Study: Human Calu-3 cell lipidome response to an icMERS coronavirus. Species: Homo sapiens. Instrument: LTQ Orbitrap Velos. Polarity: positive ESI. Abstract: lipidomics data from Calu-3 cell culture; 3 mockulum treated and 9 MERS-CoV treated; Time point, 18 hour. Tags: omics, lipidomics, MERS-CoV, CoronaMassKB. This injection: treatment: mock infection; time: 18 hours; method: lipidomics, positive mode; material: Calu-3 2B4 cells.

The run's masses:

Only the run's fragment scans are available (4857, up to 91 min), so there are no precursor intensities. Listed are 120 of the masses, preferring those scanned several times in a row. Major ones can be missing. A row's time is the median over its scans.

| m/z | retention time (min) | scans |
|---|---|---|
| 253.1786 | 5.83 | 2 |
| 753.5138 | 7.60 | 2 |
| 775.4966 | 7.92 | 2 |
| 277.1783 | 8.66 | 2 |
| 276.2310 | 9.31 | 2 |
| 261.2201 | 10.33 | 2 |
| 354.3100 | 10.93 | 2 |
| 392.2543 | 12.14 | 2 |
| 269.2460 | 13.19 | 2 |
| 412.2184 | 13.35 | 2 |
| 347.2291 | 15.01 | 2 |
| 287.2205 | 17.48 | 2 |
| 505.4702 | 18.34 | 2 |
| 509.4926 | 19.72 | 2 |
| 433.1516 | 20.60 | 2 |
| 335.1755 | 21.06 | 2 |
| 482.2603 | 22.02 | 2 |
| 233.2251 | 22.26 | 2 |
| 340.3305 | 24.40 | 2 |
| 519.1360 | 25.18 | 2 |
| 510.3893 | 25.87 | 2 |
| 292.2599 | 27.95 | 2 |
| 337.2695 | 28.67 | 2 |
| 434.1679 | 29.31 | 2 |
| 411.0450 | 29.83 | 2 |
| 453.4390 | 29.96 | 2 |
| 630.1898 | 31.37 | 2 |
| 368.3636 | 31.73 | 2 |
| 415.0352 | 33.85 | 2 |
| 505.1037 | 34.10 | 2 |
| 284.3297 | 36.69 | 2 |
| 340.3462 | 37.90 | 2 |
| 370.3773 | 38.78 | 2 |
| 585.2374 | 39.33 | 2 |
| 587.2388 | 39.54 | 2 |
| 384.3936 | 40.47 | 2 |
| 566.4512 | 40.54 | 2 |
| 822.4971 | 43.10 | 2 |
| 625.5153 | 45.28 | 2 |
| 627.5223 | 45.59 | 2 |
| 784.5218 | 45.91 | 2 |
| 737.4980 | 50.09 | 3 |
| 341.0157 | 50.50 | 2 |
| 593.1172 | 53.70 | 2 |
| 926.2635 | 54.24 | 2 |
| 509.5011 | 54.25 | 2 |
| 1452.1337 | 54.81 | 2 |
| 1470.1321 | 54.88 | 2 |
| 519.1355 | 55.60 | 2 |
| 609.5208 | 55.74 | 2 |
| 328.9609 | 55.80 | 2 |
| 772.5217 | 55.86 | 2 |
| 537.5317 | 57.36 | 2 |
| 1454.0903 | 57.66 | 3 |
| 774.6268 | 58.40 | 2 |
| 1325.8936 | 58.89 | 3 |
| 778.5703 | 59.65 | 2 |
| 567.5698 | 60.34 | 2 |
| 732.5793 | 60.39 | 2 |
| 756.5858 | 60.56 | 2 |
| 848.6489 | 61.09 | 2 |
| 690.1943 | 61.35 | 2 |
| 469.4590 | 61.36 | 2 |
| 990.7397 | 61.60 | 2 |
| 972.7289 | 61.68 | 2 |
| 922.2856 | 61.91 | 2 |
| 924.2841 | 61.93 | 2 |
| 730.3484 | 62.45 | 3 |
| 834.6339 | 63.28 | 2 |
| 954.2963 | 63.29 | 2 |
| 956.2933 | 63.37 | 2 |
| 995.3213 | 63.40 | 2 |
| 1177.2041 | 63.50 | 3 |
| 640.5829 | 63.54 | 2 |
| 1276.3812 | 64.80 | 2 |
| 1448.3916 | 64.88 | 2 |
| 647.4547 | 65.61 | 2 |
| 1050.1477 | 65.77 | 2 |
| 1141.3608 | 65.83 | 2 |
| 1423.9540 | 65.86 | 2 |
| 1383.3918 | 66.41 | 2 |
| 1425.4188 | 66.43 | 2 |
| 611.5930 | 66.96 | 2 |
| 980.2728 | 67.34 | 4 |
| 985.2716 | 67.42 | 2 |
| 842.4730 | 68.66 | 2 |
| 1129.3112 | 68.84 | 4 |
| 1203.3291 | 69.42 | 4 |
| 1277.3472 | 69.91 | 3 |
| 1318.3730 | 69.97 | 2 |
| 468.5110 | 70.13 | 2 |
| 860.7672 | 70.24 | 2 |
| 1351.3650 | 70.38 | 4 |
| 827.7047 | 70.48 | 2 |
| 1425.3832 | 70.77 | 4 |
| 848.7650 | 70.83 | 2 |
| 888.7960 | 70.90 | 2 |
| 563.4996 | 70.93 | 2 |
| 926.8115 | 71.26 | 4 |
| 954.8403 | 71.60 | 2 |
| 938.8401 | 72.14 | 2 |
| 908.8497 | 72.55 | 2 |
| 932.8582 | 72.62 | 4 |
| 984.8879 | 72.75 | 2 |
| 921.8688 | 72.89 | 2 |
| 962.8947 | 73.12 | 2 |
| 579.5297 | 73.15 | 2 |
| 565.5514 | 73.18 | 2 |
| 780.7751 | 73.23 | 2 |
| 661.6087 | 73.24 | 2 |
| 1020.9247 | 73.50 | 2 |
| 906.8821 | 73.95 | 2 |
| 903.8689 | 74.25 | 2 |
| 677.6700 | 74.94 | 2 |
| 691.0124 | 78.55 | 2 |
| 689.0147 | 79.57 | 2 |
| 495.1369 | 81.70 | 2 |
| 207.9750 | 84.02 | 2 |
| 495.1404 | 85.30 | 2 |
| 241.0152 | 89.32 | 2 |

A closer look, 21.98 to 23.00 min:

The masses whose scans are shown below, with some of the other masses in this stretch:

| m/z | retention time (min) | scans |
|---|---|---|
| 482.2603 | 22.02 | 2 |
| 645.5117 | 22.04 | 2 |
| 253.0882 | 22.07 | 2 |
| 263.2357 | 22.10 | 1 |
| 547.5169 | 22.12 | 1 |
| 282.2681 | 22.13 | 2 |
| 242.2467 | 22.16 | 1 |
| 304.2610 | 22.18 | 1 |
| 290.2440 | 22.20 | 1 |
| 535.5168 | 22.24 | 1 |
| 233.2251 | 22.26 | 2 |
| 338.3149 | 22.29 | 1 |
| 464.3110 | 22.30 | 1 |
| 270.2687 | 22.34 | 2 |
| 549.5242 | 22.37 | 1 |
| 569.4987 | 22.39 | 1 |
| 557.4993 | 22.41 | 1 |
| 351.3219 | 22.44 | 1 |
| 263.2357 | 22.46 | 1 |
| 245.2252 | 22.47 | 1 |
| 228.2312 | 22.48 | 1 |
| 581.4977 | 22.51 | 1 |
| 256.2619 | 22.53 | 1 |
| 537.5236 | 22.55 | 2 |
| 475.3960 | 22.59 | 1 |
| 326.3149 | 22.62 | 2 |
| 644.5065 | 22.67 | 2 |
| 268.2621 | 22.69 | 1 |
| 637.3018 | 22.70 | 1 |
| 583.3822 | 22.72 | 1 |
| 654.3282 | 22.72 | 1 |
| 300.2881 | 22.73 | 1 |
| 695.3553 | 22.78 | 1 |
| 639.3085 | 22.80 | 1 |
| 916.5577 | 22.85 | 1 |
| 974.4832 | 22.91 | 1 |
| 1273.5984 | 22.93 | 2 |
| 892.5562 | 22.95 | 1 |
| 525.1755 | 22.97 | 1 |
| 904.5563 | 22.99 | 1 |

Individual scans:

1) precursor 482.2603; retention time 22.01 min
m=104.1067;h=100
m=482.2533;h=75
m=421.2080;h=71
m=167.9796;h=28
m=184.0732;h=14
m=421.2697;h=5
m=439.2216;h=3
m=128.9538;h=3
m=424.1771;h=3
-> Low-mass fragments fit 104.1067 C5H14NO+. Possible markers: 104.1067 (choline). Ranked ion formulas (unconfirmed): C25H37N3NaO5+, score 0.09. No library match.

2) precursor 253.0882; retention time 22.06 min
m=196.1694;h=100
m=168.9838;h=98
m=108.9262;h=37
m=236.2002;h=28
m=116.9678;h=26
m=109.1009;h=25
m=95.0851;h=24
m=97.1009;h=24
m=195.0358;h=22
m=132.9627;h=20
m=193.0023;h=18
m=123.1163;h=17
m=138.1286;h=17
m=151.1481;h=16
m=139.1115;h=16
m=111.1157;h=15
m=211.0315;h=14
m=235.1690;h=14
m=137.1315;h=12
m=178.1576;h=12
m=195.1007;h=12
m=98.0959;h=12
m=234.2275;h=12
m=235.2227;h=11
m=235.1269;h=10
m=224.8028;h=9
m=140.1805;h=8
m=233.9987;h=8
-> Low-mass fragments fit 139.1115 C9H15O+, 123.1163 C9H15+, 109.1009 C8H13+, 97.1009 C7H13+, 95.0851 C7H11+. No confident formula. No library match.

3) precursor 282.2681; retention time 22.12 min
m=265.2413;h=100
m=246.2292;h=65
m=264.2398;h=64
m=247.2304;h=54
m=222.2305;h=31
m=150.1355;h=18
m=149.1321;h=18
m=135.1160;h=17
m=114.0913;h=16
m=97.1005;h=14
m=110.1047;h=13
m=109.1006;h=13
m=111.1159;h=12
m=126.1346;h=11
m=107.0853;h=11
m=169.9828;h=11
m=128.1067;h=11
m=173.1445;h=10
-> No confident formula. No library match.

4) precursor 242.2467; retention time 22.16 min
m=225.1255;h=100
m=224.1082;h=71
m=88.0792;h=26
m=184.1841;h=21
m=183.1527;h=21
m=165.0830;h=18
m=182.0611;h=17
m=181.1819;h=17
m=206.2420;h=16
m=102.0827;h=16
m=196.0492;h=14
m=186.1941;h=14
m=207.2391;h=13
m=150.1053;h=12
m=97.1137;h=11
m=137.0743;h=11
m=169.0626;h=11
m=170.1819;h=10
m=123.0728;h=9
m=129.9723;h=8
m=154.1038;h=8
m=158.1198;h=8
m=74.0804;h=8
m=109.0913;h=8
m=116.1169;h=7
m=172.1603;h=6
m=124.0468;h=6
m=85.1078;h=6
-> Ion formula probably C15H32NO+. A better scan would help confirm this. Some main peaks are unassigned, so the spectrum may be mixed.

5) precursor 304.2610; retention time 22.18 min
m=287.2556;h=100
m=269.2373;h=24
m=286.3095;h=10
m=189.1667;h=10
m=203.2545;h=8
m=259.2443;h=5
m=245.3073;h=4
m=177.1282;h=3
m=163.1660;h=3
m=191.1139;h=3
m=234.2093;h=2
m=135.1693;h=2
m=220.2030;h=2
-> The ion is C20H34NO+. A better scan would help confirm this. Some main peaks are unassigned, so the spectrum may be mixed.

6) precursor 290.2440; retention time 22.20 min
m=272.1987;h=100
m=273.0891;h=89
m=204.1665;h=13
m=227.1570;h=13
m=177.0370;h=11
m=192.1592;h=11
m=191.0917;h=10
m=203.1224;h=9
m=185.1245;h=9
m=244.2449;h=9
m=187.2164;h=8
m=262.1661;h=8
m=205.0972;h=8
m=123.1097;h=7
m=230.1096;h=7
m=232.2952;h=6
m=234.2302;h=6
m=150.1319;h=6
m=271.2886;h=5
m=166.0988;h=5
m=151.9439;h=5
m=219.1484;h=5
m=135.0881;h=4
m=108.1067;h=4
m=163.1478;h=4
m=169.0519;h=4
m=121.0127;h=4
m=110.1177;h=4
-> The ion is C17H33NNaO+. Another ion of the same compound would help confirm this. Some main peaks are unassigned, so the spectrum may be mixed.

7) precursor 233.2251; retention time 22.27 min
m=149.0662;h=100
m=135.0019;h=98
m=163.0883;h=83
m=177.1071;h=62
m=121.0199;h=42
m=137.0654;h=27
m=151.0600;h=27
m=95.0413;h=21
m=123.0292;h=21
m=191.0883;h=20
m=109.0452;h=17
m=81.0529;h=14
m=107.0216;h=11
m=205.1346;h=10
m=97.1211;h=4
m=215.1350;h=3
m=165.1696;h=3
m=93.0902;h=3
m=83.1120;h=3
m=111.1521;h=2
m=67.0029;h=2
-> The ion is C17H29+. A better scan would help confirm this. Some main peaks are unassigned, so the spectrum may be mixed.

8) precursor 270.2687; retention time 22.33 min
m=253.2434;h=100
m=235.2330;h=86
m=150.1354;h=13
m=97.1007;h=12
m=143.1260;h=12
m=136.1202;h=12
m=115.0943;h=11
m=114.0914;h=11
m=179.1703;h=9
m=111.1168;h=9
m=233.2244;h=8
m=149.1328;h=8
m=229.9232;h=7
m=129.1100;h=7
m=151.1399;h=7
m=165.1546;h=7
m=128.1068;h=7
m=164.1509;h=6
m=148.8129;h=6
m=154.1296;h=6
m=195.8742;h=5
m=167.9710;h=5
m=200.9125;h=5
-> Precursor loses NH3 to 253.2434, H2O + NH3 to 235.2330. No confident formula. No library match.

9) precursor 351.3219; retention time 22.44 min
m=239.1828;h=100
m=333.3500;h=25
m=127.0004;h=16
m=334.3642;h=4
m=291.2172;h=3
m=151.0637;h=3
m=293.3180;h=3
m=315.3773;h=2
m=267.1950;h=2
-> Ion formula probably C19H39N6+. A better scan would help confirm this. Some main peaks are unassigned, so the spectrum may be mixed.

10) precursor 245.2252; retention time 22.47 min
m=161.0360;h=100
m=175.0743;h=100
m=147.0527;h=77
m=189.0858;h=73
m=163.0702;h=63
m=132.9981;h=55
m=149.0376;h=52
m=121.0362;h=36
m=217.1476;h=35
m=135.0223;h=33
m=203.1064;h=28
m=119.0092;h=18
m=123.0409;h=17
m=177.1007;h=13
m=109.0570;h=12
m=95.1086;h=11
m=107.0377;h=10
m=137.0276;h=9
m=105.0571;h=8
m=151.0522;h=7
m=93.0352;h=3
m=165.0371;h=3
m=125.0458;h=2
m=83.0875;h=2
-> The ion is C18H29+. Another ion of the same compound would help confirm this. Some main peaks are unassigned, so the spectrum may be mixed.

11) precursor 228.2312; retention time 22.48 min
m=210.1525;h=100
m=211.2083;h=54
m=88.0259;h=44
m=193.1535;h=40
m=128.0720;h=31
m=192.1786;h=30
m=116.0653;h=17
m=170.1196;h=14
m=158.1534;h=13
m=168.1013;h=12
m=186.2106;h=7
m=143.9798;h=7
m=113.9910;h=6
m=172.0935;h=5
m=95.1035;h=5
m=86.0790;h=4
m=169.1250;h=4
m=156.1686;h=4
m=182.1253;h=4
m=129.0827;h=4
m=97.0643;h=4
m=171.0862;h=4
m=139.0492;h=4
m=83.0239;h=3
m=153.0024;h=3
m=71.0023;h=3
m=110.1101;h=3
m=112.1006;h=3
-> Ion formula probably C14H30NO+. Some main peaks are unassigned, so the spectrum may be mixed.

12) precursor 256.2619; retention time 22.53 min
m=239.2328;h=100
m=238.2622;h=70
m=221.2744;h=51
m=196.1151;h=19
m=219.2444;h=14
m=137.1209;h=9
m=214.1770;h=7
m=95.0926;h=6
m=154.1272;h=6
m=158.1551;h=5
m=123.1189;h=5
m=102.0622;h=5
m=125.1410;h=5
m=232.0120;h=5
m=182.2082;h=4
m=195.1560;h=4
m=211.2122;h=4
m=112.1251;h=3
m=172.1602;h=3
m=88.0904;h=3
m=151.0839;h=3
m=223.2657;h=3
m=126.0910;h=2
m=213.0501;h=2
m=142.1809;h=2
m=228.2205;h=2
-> Ion formula probably C16H34NO+. Some main peaks are unassigned, so the spectrum may be mixed.

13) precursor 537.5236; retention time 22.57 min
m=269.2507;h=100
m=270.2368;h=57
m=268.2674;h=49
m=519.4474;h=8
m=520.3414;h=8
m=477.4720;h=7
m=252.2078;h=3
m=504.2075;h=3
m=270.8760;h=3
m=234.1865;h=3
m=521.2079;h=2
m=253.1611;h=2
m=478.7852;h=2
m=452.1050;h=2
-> Ion formula probably C34H67N2O2+. The selected precursor is its M+2 isotope peak.

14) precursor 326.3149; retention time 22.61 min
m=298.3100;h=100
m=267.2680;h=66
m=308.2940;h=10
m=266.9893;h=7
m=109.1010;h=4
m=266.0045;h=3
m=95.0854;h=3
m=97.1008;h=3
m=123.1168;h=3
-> Ranked ion formulas (unconfirmed): C19H40N3O+, score 0.84. Top candidate: [M+H]+ of C19H39N3O. Under C19H40N3O+: peaks explained: 267.2680 C18H35O+, 109.1010 C8H13+. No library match.

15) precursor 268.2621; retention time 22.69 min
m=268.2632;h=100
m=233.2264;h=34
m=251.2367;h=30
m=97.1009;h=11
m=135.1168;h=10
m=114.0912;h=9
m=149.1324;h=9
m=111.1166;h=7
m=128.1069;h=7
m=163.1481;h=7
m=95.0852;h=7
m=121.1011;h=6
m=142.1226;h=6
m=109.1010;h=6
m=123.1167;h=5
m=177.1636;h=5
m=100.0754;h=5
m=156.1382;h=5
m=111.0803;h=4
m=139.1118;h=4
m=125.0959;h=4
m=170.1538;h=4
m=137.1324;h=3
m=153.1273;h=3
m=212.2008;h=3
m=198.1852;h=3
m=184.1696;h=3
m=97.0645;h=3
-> Probably FA 17:1 amide, C17H33NO, as [M+H]+. Estimated probability 0.81.
Annotated peaks: 95.0852 C7H11+ | 97.0645 C6H9O+ | 97.1009 C7H13+ | 100.0754 C5H10NO+ | 109.1010 C8H13+ | 111.0803 C7H11O+ | 111.1166 C8H15+ | 114.0912 C6H12NO+ | 121.1011 C9H13+ | 123.1167 C9H15+ | 125.0959 C8H13O+ | 128.1069 C7H14NO+ | 135.1168 C10H15+ | 137.1324 C10H17+ | 139.1118 C9H15O+ | 142.1226 C8H16NO+ | 153.1273 C10H17O+ | 156.1382 C9H18NO+ | 170.1538 C10H20NO+ (loss of C7H14) | 184.1696 C11H22NO+ (loss of C6H12) | 198.1852 C12H24NO+ (loss of C5H10) | 212.2008 C13H26NO+ (loss of C4H8) | 233.2264 C17H29+ (loss of H2O + NH3) | 251.2367 C17H31O+ (loss of NH3) | 268.2632 C17H34NO+ (precursor)

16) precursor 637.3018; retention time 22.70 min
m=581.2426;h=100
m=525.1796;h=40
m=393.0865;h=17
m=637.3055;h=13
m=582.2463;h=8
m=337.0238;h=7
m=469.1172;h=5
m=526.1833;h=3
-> Ion formula probably C33H51O8P2+. Another ion of the same compound would help confirm this. Estimated probability 0.61.
Annotated peaks: 337.0238 C11H15O8P2+ | 393.0865 C15H23O8P2+ | 469.1172 C21H27O8P2+ | 525.1796 C25H35O8P2+ | 581.2426 C29H43O8P2+ (loss of C4H8) | 637.3055 C33H51O8P2+ (precursor)

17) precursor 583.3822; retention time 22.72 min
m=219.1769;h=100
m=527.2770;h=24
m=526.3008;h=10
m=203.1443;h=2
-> Ion formula probably C33H51N4O5+. Another ion of the same compound would help confirm this. Some main peaks are unassigned, so the spectrum may be mixed.

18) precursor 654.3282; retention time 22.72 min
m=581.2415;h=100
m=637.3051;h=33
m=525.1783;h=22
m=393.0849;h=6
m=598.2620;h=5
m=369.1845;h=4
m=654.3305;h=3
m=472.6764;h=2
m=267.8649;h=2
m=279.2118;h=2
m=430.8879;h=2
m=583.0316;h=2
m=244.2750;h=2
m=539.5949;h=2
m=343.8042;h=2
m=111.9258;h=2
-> Ion formula probably C33H54NO8P2+. Estimated probability 0.58.
Annotated peaks: 393.0849 C15H23O8P2+ | 525.1783 C25H35O8P2+ | 581.2415 C29H43O8P2+ (loss of C4H11N) | 637.3051 C33H51O8P2+ (loss of NH3) | 654.3305 C33H54NO8P2+ (precursor)
Candidates for C33H50O8P2 [M+NH4]+, with the chance of each: CC(C)(C)c1ccc(OP2(=O)OCC3(CO2)COP(=O)(Oc2ccc(C(C)(C)C)cc2C(C)(C)C)OC3)c(C(C)(C)C)c1 0.33 | none of these 0.67

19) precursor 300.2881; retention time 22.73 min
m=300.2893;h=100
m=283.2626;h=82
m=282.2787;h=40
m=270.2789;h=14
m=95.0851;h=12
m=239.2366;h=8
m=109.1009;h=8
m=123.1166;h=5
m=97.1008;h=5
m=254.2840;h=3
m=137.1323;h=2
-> [M+H]+ of C18H37NO2; probably Palmitoylethanolamide, CCCCCCCCCCCCCCCC(=O)NCCO or a near isomer. Estimated probability 0.73.
Annotated peaks: 95.0851 C7H11+ | 97.1008 C7H13+ | 109.1009 C8H13+ | 123.1166 C9H15+ | 239.2366 C16H31O+ (loss of C2H7NO) | 270.2789 C17H36NO+ (loss of CH2O) | 282.2787 C18H36NO+ (loss of H2O) | 283.2626 C18H35O2+ (loss of NH3) | 300.2893 C18H38NO2+ (precursor)

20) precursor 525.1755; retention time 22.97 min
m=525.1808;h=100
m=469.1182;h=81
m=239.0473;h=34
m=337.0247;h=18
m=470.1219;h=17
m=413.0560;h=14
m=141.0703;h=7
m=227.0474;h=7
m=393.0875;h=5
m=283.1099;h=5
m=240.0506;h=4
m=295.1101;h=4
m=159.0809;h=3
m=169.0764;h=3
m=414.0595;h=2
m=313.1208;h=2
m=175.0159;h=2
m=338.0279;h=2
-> Ion formula probably C25H35O8P2+. A better scan would help confirm this. Estimated probability 0.62.
Annotated peaks: 141.0703 C11H9+ | 227.0474 C10H12O4P+ | 239.0473 C11H12O4P+ | 283.1099 C14H20O4P+ | 337.0247 C11H15O8P2+ | 413.0560 C17H19O8P2+ | 469.1182 C21H27O8P2+ (loss of C4H8) | 525.1808 C25H35O8P2+ (precursor)
Candidates for C25H34O8P2 [M+H]+, with the chance of each: CC(C)(C)c1ccc(OP2(=O)OCC3(CO2)COP(=O)(Oc2ccc(C(C)(C)C)cc2)OC3)cc1 (in silico) 0.07 | CC(C)(C)c1ccccc1OP1(=O)OCC2(CO1)COP(=O)(Oc1ccccc1C(C)(C)C)OC2 (in silico) 0.03 | none of these 0.90

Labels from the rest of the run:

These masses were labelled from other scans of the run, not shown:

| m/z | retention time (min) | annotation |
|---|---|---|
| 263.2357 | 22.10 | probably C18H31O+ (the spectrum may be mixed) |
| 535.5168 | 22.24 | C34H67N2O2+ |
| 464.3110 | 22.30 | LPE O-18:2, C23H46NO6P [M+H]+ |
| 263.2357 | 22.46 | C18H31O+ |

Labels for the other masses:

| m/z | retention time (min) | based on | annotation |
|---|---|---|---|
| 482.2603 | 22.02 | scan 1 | unknown |
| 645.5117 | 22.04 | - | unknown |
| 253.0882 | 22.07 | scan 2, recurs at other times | unknown (perhaps background, or a peak's tail) |
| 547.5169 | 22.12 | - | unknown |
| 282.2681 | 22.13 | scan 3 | unknown |
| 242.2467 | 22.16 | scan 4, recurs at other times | tentatively C15H32NO+ (the spectrum may be mixed) (perhaps background, or a peak's tail) |
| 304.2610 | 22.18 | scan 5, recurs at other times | probably C20H34NO+ (the spectrum may be mixed) (perhaps background, or a peak's tail) |
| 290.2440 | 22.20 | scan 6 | probably C17H33NNaO+ (the spectrum may be mixed) |
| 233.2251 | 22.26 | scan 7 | probably C17H29+ (the spectrum may be mixed) |
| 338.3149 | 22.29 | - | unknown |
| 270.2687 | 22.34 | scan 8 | unknown |
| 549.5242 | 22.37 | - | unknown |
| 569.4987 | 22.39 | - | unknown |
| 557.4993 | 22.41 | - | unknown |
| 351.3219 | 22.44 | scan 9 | tentatively C19H39N6+ (the spectrum may be mixed) |
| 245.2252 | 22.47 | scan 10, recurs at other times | probably C18H29+ (the spectrum may be mixed) (perhaps background, or a peak's tail) |
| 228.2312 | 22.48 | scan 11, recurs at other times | tentatively C14H30NO+ (the spectrum may be mixed) (perhaps background, or a peak's tail) |
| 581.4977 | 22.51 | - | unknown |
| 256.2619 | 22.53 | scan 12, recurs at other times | tentatively C16H34NO+ (the spectrum may be mixed) (perhaps background, or a peak's tail) |
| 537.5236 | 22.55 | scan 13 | perhaps an isotope peak of C34H67N2O2+ |
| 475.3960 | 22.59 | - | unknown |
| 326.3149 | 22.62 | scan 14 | unknown |
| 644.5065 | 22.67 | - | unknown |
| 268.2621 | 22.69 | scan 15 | likely FA 17:1 amide, C17H33NO [M+H]+, usually a lab contaminant |
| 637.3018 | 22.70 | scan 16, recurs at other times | tentatively C33H51O8P2+ (perhaps background, or a peak's tail) |
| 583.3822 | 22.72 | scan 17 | tentatively C33H51N4O5+ (the spectrum may be mixed) |
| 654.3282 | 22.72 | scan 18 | tentatively C33H54NO8P2+ |
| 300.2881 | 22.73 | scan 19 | likely Palmitoylethanolamide or an isomer, C18H37NO2 [M+H]+ |
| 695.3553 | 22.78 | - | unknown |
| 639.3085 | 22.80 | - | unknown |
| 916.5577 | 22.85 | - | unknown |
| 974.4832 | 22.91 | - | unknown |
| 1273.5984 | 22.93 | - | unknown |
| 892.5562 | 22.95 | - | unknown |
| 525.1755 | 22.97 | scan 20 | tentatively C25H35O8P2+ |
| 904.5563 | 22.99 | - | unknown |